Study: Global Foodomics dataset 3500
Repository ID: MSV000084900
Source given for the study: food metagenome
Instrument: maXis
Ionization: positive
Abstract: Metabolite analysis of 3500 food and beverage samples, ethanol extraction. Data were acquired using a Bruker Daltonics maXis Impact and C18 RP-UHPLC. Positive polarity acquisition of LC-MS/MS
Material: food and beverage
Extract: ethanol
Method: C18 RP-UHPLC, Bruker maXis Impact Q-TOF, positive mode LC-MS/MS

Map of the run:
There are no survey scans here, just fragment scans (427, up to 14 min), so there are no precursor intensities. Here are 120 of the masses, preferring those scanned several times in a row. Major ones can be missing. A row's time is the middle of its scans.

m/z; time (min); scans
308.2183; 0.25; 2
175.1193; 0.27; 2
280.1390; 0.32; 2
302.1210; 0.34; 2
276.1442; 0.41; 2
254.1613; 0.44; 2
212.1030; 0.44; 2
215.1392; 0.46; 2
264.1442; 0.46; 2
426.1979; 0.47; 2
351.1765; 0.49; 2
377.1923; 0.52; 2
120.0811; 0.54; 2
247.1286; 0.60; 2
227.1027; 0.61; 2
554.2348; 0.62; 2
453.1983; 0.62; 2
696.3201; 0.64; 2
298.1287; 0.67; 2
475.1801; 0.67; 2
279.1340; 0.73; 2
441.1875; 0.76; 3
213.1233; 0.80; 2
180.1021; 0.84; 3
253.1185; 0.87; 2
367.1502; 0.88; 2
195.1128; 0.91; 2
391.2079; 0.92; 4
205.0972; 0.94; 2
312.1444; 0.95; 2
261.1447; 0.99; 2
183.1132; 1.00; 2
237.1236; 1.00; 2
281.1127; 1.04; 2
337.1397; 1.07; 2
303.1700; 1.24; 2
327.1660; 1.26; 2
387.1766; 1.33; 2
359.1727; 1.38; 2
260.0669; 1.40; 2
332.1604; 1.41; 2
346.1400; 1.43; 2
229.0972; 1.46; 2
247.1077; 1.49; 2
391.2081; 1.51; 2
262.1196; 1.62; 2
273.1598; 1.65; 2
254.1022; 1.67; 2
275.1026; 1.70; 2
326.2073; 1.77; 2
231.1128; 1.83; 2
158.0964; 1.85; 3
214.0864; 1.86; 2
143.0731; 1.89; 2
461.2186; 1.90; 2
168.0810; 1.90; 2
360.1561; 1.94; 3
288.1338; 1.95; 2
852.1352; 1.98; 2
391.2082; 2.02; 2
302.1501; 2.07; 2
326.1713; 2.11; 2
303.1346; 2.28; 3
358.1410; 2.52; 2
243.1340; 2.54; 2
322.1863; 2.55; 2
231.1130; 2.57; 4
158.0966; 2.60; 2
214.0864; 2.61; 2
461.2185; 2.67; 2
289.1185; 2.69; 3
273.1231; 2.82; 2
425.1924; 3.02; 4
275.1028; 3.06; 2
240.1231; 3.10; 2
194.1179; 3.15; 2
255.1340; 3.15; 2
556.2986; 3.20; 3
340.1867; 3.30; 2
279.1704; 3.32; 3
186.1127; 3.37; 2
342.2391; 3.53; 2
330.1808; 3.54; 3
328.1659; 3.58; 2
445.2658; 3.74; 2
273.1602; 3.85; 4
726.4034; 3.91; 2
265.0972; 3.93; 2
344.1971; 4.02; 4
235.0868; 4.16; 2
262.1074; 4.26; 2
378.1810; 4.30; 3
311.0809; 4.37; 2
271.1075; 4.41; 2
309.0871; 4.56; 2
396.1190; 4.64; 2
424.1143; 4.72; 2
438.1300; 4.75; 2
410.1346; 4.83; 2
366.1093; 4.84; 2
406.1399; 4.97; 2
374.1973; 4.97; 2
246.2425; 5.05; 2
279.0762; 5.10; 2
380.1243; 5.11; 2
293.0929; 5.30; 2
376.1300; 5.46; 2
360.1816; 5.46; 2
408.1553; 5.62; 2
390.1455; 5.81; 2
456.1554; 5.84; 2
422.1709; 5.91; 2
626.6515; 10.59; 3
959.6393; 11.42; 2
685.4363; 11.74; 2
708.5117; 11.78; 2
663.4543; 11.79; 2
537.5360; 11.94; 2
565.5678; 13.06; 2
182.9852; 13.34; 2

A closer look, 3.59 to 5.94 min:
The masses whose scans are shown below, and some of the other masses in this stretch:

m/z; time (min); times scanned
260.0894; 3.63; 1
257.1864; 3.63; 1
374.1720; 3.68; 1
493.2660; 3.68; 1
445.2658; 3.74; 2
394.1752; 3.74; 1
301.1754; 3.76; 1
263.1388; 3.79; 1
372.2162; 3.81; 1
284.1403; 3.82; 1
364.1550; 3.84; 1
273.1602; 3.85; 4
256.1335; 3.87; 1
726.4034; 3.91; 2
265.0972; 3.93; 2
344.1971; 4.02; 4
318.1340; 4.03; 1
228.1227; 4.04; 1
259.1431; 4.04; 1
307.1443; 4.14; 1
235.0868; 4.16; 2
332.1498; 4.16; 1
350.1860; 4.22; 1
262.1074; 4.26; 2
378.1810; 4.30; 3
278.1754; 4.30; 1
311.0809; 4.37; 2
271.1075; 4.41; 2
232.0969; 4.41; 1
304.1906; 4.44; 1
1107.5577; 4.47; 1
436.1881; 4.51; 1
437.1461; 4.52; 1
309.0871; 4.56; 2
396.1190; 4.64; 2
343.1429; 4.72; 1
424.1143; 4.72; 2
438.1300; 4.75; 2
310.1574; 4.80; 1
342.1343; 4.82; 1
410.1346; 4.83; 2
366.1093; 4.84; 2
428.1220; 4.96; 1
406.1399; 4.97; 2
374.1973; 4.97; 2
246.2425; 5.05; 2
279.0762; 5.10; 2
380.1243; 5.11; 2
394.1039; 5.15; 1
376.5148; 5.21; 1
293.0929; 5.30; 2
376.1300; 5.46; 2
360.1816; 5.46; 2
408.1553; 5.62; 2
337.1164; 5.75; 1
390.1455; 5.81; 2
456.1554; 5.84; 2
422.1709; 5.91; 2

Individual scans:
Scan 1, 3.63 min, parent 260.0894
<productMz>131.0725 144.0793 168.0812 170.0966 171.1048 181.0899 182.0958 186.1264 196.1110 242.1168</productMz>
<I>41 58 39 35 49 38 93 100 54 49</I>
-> Composition C12H15NNaO4+; not identified further. This ion alone may not settle the call.

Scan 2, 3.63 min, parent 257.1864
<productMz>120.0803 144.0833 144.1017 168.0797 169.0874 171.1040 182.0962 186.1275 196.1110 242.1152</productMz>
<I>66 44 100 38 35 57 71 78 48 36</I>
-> Composition C13H25N2O3+; not identified further. This scan alone may not settle the call.

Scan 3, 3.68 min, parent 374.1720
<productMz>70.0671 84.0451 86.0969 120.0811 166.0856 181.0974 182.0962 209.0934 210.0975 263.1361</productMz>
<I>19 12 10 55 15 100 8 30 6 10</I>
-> C19H24N3O5+; most likely C19H23N3O5 as [M+H]+. No structure assigned.
Possible structures for C19H23N3O5 [M+H]+ (probability):
- O=C1CCC(C(=O)N2CCCC2C(=O)NC(Cc2ccccc2)C(=O)O)N1 (in silico) 12%
- O=C1CCC(C(=O)NC(Cc2ccccc2)C(=O)N2CCCC2C(=O)O)N1 5%
- something else 83%
Assigned peaks:
- 84.0451: C4H6NO+
- 86.0969: C5H12N+
- 120.0811: C8H10N+
- 166.0856: C9H12NO2+
- 181.0974: C9H13N2O2+ loss of C10H11NO3
- 182.0962: C13H12N+ loss of C6H12N2O5

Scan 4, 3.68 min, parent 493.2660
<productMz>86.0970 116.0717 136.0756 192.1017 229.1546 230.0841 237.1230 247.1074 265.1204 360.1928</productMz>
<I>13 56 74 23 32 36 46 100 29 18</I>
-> Ion formula probably C24H37N4O7+.
Assigned peaks:
- 86.0970: C5H12N+
- 116.0717: C5H10NO2+
- 136.0756: C8H10NO+
- 192.1017: C11H14NO2+
- 229.1546: C11H21N2O3+
- 230.0841: C16H10N2+•
- 237.1230: C12H17N2O3+
- 247.1074: C13H15N2O3+
- 265.1204: C16H15N3O+•
- 360.1928: C19H26N3O4+ loss of C5H11NO3

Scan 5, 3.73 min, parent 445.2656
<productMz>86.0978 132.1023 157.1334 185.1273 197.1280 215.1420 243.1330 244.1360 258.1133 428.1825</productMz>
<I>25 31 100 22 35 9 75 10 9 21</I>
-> Small ions: 157.1334 C8H17N2O+, 132.1023 C6H14NO2+.

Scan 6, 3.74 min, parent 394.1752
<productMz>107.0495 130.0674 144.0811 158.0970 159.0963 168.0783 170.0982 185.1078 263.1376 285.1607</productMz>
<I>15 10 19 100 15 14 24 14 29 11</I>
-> Small ions: 158.0970 C11H12N+, 144.0811 C10H10N+, 107.0495 C7H7O+.

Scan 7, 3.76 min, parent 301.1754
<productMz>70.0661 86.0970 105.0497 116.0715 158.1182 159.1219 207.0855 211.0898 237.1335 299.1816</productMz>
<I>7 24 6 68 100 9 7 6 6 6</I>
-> Small ions: 158.1182 C8H16NO2+, 86.0970 C5H12N+. Often a marker: 86.0970 (leucine or isoleucine immonium); isomers are possible.

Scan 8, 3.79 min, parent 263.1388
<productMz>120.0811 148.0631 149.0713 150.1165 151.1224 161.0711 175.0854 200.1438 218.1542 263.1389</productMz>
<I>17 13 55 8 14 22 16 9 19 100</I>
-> Ion formula probably C14H19N2O3+.
Assigned peaks:
- 120.0811: C8H10N+ loss of C6H9NO3
- 148.0631: C8H8N2O+•
- 149.0713: C8H9N2O+ loss of C6H10O2
- 151.1224: C9H15N2+ loss of C5H4O3
- 161.0711: C9H9N2O+ loss of C5H10O2
- 263.1389: C14H19N2O3+ precursor

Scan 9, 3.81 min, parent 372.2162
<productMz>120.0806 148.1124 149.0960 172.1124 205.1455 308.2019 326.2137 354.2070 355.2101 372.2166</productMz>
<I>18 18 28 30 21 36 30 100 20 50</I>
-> Neutral losses: H2O to 354.2070. Small ions: 172.1124 C12H14N+, 149.0960 C10H13O+, 148.1124 C10H14N+, 120.0806 C8H10N+. Often a marker: 120.0806 (phenylalanine immonium); isomers are possible.

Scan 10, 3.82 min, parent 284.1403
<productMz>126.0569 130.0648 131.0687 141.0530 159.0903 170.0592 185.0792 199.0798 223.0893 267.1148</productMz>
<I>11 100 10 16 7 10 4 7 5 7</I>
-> Tentatively cyclo(L-Trp-L-Pro), O=C1NC(Cc2c[nH]c3ccccc23)C(=O)N2CCCC12 or a related isomer (C16H17N3O2, [M+H]+). This scan alone may not settle the call.
Assigned peaks:
- 130.0648: C9H8N+ loss of C7H10N2O2
- 141.0530: C5H7N3O2+•

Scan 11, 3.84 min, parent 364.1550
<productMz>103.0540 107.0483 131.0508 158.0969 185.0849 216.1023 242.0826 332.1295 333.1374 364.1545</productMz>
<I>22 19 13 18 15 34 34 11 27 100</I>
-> Neutral losses: CH4O to 332.1295. Small ions: 158.0969 C11H12N+, 103.0540 C8H7+.

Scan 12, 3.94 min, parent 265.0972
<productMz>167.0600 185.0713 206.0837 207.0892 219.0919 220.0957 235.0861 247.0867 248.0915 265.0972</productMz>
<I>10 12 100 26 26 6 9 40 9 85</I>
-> Likely Perlolyrine, OCc1ccc(-c2nccc3c2[nH]c2ccccc23)o1 (C16H12N2O2, [M+H]+).
Possible structures for C16H12N2O2 [M+H]+ (probability):
- Perlolyrine, OCc1ccc(-c2nccc3c2[nH]c2ccccc23)o1 74%
- something else 26%
Assigned peaks:
- 167.0600: C11H7N2+ (piece *c1nccc2c1[nH]c1ccccc12)
- 185.0713: C11H9N2O+ loss of C5H4O
- 206.0837: C14H10N2+•
- 219.0919: C15H11N2+ loss of CH2O2
- 235.0861: C15H11N2O+ loss of CH2O
- 247.0867: C16H11N2O+ loss of H2O
- 265.0972: C16H13N2O2+ precursor

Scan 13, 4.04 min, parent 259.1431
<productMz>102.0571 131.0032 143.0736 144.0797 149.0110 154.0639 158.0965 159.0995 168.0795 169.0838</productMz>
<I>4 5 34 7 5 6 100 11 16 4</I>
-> Neutral losses: C3H9NO2 to 168.0795. Small ions: 158.0965 C11H12N+.

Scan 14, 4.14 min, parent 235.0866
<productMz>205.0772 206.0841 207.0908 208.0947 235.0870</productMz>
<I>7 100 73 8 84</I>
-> Ion formula probably C15H11N2O+. This spectrum alone may not be enough to confirm it.
Assigned peaks:
- 205.0772: C14H9N2+ loss of CH2O
- 206.0841: C14H10N2+•
- 235.0870: C15H11N2O+ precursor

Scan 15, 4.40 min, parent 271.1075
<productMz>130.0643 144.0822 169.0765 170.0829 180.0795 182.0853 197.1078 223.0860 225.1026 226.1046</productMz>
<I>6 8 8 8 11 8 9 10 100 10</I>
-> C15H15N2O3+; most likely C15H14N2O3 as [M+H]+. No structure assigned.
Possible structures for C15H14N2O3 [M+H]+ (probability):
- Cuscutamine, O=C(O)C1Cc2c([nH]c3ccccc23)C2CCC(=O)N12 33%
- O=C(O)C1c2[nH]c3ccccc3c2C2CCCN1C2=O 6%
- something else 61%
Assigned peaks:
- 130.0643: C9H8N+ loss of C6H7NO3
- 169.0765: C11H9N2+ loss of C4H6O3
- 197.1078: C13H13N2+ loss of C2H2O3
- 223.0860: C14H11N2O+ loss of CH4O2
- 225.1026: C14H13N2O+ loss of CH2O2

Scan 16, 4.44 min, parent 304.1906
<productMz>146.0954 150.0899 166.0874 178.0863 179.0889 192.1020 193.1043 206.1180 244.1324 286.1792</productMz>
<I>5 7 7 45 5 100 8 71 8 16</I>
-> Composition C18H26NO3+; not identified further.
Assigned peaks:
- 166.0874: C9H12NO2+ loss of C9H14O
- 178.0863: C10H12NO2+ loss of C8H14O
- 192.1020: C11H14NO2+ loss of C7H12O
- 206.1180: C12H16NO2+ loss of C6H10O

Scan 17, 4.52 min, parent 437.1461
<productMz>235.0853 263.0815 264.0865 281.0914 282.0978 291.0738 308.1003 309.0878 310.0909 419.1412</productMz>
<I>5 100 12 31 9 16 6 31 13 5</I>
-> C22H21N4O6+; most likely C22H20N4O6 as [M+H]+. No structure assigned.
Possible structures for C22H20N4O6 [M+H]+ (probability):
- NC(=O)CCC(NC(=O)c1cc2c([nH]c3ccccc32)c(-c2ccc(CO)o2)n1)C(=O)O (in silico) 22%
- something else 78%
Assigned peaks:
- 263.0815: C16H11N2O2+ loss of C6H10N2O4
- 282.0978: C13H16NO6+ loss of C9H5N3
- 309.0878: C17H13N2O4+ loss of C5H8N2O2

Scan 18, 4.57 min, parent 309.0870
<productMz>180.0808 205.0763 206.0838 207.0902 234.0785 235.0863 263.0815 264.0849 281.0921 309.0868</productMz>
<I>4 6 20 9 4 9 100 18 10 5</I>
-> Composition C17H13N2O4+; not identified further. Likely class: Harmala alkaloids.
Assigned peaks:
- 180.0808: C13H10N+ loss of C4H3NO4
- 205.0763: C14H9N2+ loss of C3H4O4
- 206.0838: C14H10N2+•
- 235.0863: C15H11N2O+ loss of C2H2O3
- 263.0815: C16H11N2O2+ loss of CH2O2
- 281.0921: C16H13N2O3+ loss of CO
- 309.0868: C17H13N2O4+ precursor

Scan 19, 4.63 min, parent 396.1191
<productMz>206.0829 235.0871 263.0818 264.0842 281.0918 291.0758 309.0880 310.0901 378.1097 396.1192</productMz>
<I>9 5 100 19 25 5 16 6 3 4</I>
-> C20H18N3O6+; most likely C20H17N3O6 as [M+H]+. No structure assigned.
Possible structures for C20H17N3O6 [M+H]+ (probability):
- O=C(NC(CO)C(=O)O)c1cc2c([nH]c3ccccc32)c(-c2ccc(CO)o2)n1 (in silico) 20%
- something else 80%
Assigned peaks:
- 235.0871: C15H11N2O+ loss of C5H7NO5
- 263.0818: C16H11N2O2+ loss of C4H7NO4
- 281.0918: C16H13N2O3+ loss of C4H5NO3
- 309.0880: C17H13N2O4+ loss of C3H5NO2
- 396.1192: C20H18N3O6+ precursor

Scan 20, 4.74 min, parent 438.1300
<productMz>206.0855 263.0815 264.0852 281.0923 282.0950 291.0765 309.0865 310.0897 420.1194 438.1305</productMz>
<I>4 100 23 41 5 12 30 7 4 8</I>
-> C22H20N3O7+; most likely C22H19N3O7 as [M+H]+. No structure assigned. Likely class: Carboxylic acids and derivatives.
Possible structures for C22H19N3O7 [M+H]+ (probability):
- O=C(O)CCC(NC(=O)c1cc2c([nH]c3ccccc32)c(-c2ccc(CO)o2)n1)C(=O)O (in silico) 21%
- something else 79%
Assigned peaks:
- 263.0815: C16H11N2O2+ loss of C6H9NO5
- 281.0923: C16H13N2O3+ loss of C6H7NO4
- 291.0765: C17H11N2O3+ loss of C5H9NO4
- 309.0865: C17H13N2O4+ loss of C5H7NO3
- 420.1194: C22H18N3O6+ loss of H2O
- 438.1305: C22H20N3O7+ precursor

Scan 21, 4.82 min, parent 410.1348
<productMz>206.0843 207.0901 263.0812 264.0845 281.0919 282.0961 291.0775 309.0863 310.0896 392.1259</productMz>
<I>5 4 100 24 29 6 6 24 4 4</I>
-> C21H20N3O6+; most likely C21H19N3O6 as [M+H]+. No structure assigned.
Possible structures for C21H19N3O6 [M+H]+ (probability):
- CC(O)C(NC(=O)c1cc2c([nH]c3ccccc32)c(-c2ccc(CO)o2)n1)C(=O)O (in silico) 16%
- something else 84%
Assigned peaks:
- 263.0812: C16H11N2O2+ loss of C5H9NO4
- 281.0919: C16H13N2O3+ loss of C5H7NO3
- 291.0775: C17H11N2O3+ loss of C4H9NO3

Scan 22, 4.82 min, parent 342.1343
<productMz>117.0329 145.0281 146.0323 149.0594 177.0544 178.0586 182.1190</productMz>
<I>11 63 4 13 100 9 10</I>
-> Composition C19H20NO5+; not identified further.
Assigned peaks:
- 117.0329: C8H5O+
- 145.0281: C9H5O2+ loss of C10H15NO3
- 149.0594: C9H9O2+ loss of C10H11NO3
- 177.0544: C10H9O3+ loss of C9H11NO2

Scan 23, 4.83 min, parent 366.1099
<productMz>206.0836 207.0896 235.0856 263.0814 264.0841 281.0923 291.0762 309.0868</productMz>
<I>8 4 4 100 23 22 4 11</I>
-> C19H16N3O5+; most likely C19H15N3O5 as [M+H]+. No structure assigned.
Possible structures for C19H15N3O5 [M+H]+ (probability):
- O=C(O)CNC(=O)c1cc2c([nH]c3ccccc32)c(-c2ccc(CO)o2)n1 (in silico) 18%
- something else 82%
Assigned peaks:
- 263.0814: C16H11N2O2+ loss of C3H5NO3
- 281.0923: C16H13N2O3+ loss of C3H3NO2
- 309.0868: C17H13N2O4+ loss of C2H3NO

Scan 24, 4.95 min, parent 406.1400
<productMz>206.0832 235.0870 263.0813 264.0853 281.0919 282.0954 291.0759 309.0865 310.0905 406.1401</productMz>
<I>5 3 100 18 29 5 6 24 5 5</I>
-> C22H20N3O5+; most likely C22H19N3O5 as [M+H]+. No structure assigned.
Possible structures for C22H19N3O5 [M+H]+ (probability):
- O=C(O)C1CCCN1C(=O)c1cc2c([nH]c3ccccc32)c(-c2ccc(CO)o2)n1 (in silico) 21%
- something else 79%
Assigned peaks:
- 263.0813: C16H11N2O2+ loss of C6H9NO3
- 281.0919: C16H13N2O3+ loss of C6H7NO2
- 291.0759: C17H11N2O3+ loss of C5H9NO2
- 309.0865: C17H13N2O4+ loss of C5H7NO
- 406.1401: C22H20N3O5+ precursor

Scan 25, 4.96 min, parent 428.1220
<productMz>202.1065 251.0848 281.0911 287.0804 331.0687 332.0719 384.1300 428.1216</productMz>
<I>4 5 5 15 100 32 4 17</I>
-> Elutes with scan 24, and together they fit one molecule, C22H19N3O5, as [M+H]+ there and [M+Na]+ here. The ion is then C22H19N3NaO5+.
Assigned peaks:
- 287.0804: C16H12N2NaO2+ loss of C6H7NO3
- 331.0687: C17H12N2NaO4+ loss of C5H7NO
- 428.1216: C22H19N3NaO5+ precursor

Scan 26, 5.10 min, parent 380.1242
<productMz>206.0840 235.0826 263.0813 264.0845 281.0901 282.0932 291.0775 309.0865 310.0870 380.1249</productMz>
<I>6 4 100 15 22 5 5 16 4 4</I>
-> C20H18N3O5+; most likely C20H17N3O5 as [M+H]+. No structure assigned.
Possible structures for C20H17N3O5 [M+H]+ (probability):
- CC(NC(=O)c1cc2c([nH]c3ccccc32)c(-c2ccc(CO)o2)n1)C(=O)O (in silico) 20%
- something else 80%
Assigned peaks:
- 263.0813: C16H11N2O2+ loss of C4H7NO3
- 291.0775: C17H11N2O3+ loss of C3H7NO2
- 309.0865: C17H13N2O4+ loss of C3H5NO
- 380.1249: C20H18N3O5+ precursor

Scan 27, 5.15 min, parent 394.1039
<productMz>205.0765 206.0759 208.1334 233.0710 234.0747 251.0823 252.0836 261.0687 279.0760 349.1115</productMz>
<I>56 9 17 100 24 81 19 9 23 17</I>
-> Candidate ion formulas, none certain: C15H19F3N3O4S+, score 0.47.

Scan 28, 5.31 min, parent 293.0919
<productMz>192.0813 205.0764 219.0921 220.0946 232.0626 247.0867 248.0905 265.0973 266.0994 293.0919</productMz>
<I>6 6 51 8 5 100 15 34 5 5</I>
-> C17H13N2O3+; most likely C17H12N2O3 as [M+H]+. No structure assigned.
Possible structures for C17H12N2O3 [M+H]+ (probability):
- Cc1ccc(-c2nc(C(=O)O)cc3c2[nH]c2ccccc23)o1 (in silico) 17%
- O=C(O)Cc1c2ccccc2n2c1[nH]c(=O)c1ccccc12 6%
- something else 77%
Assigned peaks:
- 192.0813: C14H10N+ loss of C3H3NO3
- 205.0764: C14H9N2+ loss of C3H4O3
- 219.0921: C15H11N2+ loss of C2H2O3
- 247.0867: C16H11N2O+ loss of CH2O2
- 265.0973: C16H13N2O2+ loss of CO
- 293.0919: C17H13N2O3+ precursor

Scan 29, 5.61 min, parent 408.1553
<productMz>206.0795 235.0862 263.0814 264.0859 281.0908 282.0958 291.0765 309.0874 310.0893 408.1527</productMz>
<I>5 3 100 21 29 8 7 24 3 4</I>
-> C22H22N3O5+; most likely C22H21N3O5 as [M+H]+. No structure assigned.
Possible structures for C22H21N3O5 [M+H]+ (probability):
- CC(C)C(NC(=O)c1cc2c([nH]c3ccccc32)c(-c2ccc(CO)o2)n1)C(=O)O (in silico) 23%
- something else 77%
Assigned peaks:
- 263.0814: C16H11N2O2+ loss of C6H11NO3
- 291.0765: C17H11N2O3+ loss of C5H11NO2
- 309.0874: C17H13N2O4+ loss of C5H9NO
- 408.1527: C22H22N3O5+ precursor

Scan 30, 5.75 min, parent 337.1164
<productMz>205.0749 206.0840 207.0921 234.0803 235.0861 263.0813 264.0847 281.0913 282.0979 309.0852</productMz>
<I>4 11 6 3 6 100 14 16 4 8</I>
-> Reads as metal adduct ion.

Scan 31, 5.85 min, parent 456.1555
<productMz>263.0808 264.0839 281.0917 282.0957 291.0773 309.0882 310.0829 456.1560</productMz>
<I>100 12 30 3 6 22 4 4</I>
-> C26H22N3O5+; most likely C26H21N3O5 as [M+H]+. No structure assigned.

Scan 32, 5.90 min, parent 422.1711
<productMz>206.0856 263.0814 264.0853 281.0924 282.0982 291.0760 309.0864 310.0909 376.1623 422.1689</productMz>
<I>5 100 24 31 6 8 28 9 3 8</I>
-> C23H24N3O5+; most likely C23H23N3O5 as [M+H]+. No structure assigned.
Possible structures for C23H23N3O5 [M+H]+ (probability):
- CC(C)CC(NC(=O)c1cc2c([nH]c3ccccc32)c(-c2ccc(CO)o2)n1)C(=O)O (in silico) 11%
- CCC(C)C(NC(=O)c1cc2c([nH]c3ccccc32)c(-c2ccc(CO)o2)n1)C(=O)O (in silico) 8%
- something else 81%
Assigned peaks:
- 263.0814: C16H11N2O2+ loss of C7H13NO3
- 281.0924: C16H13N2O3+ loss of C7H11NO2
- 291.0760: C17H11N2O3+ loss of C6H13NO2
- 309.0864: C17H13N2O4+ loss of C6H11NO
- 422.1689: C23H24N3O5+ precursor

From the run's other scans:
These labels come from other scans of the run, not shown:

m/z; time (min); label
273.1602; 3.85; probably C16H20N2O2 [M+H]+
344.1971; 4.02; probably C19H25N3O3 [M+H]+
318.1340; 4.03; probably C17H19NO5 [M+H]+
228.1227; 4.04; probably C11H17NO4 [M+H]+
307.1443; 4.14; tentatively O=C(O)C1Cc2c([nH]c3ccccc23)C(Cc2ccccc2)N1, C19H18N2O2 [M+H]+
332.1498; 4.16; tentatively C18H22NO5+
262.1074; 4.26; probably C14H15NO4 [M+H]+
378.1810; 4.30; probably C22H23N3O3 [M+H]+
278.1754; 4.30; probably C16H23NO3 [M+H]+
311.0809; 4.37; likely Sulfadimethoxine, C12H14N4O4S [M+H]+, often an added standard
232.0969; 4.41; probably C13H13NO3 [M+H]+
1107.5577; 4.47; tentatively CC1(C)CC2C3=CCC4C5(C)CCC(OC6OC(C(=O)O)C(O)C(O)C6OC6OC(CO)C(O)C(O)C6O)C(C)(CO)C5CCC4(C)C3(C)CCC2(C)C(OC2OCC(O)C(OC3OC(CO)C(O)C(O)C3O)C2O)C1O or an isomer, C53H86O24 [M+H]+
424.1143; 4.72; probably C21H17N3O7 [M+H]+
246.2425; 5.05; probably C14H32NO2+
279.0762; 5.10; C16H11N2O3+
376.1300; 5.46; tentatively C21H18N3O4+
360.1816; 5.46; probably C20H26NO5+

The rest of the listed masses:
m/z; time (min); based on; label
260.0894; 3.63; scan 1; probably C12H15NNaO4+
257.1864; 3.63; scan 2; probably C13H25N2O3+
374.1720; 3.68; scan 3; probably C19H23N3O5 [M+H]+
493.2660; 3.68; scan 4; tentatively C24H37N4O7+
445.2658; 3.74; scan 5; not assigned
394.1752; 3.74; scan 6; not assigned
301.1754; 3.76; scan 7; not assigned
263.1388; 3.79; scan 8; tentatively C14H19N2O3+
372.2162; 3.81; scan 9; not assigned
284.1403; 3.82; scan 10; tentatively cyclo(L-Trp-L-Pro) or an isomer, C16H17N3O2 [M+H]+
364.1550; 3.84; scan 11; not assigned
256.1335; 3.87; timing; probably [M+H-NH3]+ of the molecule that gives 273.1602 (C16H20N2O2)
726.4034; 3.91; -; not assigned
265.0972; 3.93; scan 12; likely Perlolyrine, C16H12N2O2 [M+H]+
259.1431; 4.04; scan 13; not assigned
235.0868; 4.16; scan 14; tentatively C15H11N2O+
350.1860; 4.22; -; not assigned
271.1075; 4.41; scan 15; probably C15H14N2O3 [M+H]+
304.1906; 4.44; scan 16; C18H26NO3+
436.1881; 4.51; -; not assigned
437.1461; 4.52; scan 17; probably C22H20N4O6 [M+H]+
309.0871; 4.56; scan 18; C17H13N2O4+
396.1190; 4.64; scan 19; probably C20H17N3O6 [M+H]+
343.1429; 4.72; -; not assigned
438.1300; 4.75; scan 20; probably C22H19N3O7 [M+H]+
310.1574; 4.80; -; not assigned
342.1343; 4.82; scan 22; C19H20NO5+
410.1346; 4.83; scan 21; probably C21H19N3O6 [M+H]+
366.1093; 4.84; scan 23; probably C19H15N3O5 [M+H]+
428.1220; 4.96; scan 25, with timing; probably [M+Na]+ of the molecule that gives 406.1399 (C22H19N3O5)
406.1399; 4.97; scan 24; probably C22H19N3O5 [M+H]+
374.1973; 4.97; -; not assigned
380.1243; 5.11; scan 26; probably C20H17N3O5 [M+H]+
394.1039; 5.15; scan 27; not assigned
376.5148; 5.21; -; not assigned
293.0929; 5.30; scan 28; probably C17H12N2O3 [M+H]+
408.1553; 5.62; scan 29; probably C22H21N3O5 [M+H]+
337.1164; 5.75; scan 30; probably a metal adduct ion
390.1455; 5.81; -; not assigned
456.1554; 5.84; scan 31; probably C26H21N3O5 [M+H]+
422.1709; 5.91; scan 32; probably C23H23N3O5 [M+H]+

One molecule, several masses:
- At 3.85 min, 2 masses probably come from one molecule, C16H20N2O2: 273.1602 [M+H]+ and 256.1335 [M+H-NH3]+.
- At 4.97 min, 2 masses probably come from one molecule, C22H19N3O5: 406.1399 [M+H]+ and 428.1220 [M+Na]+.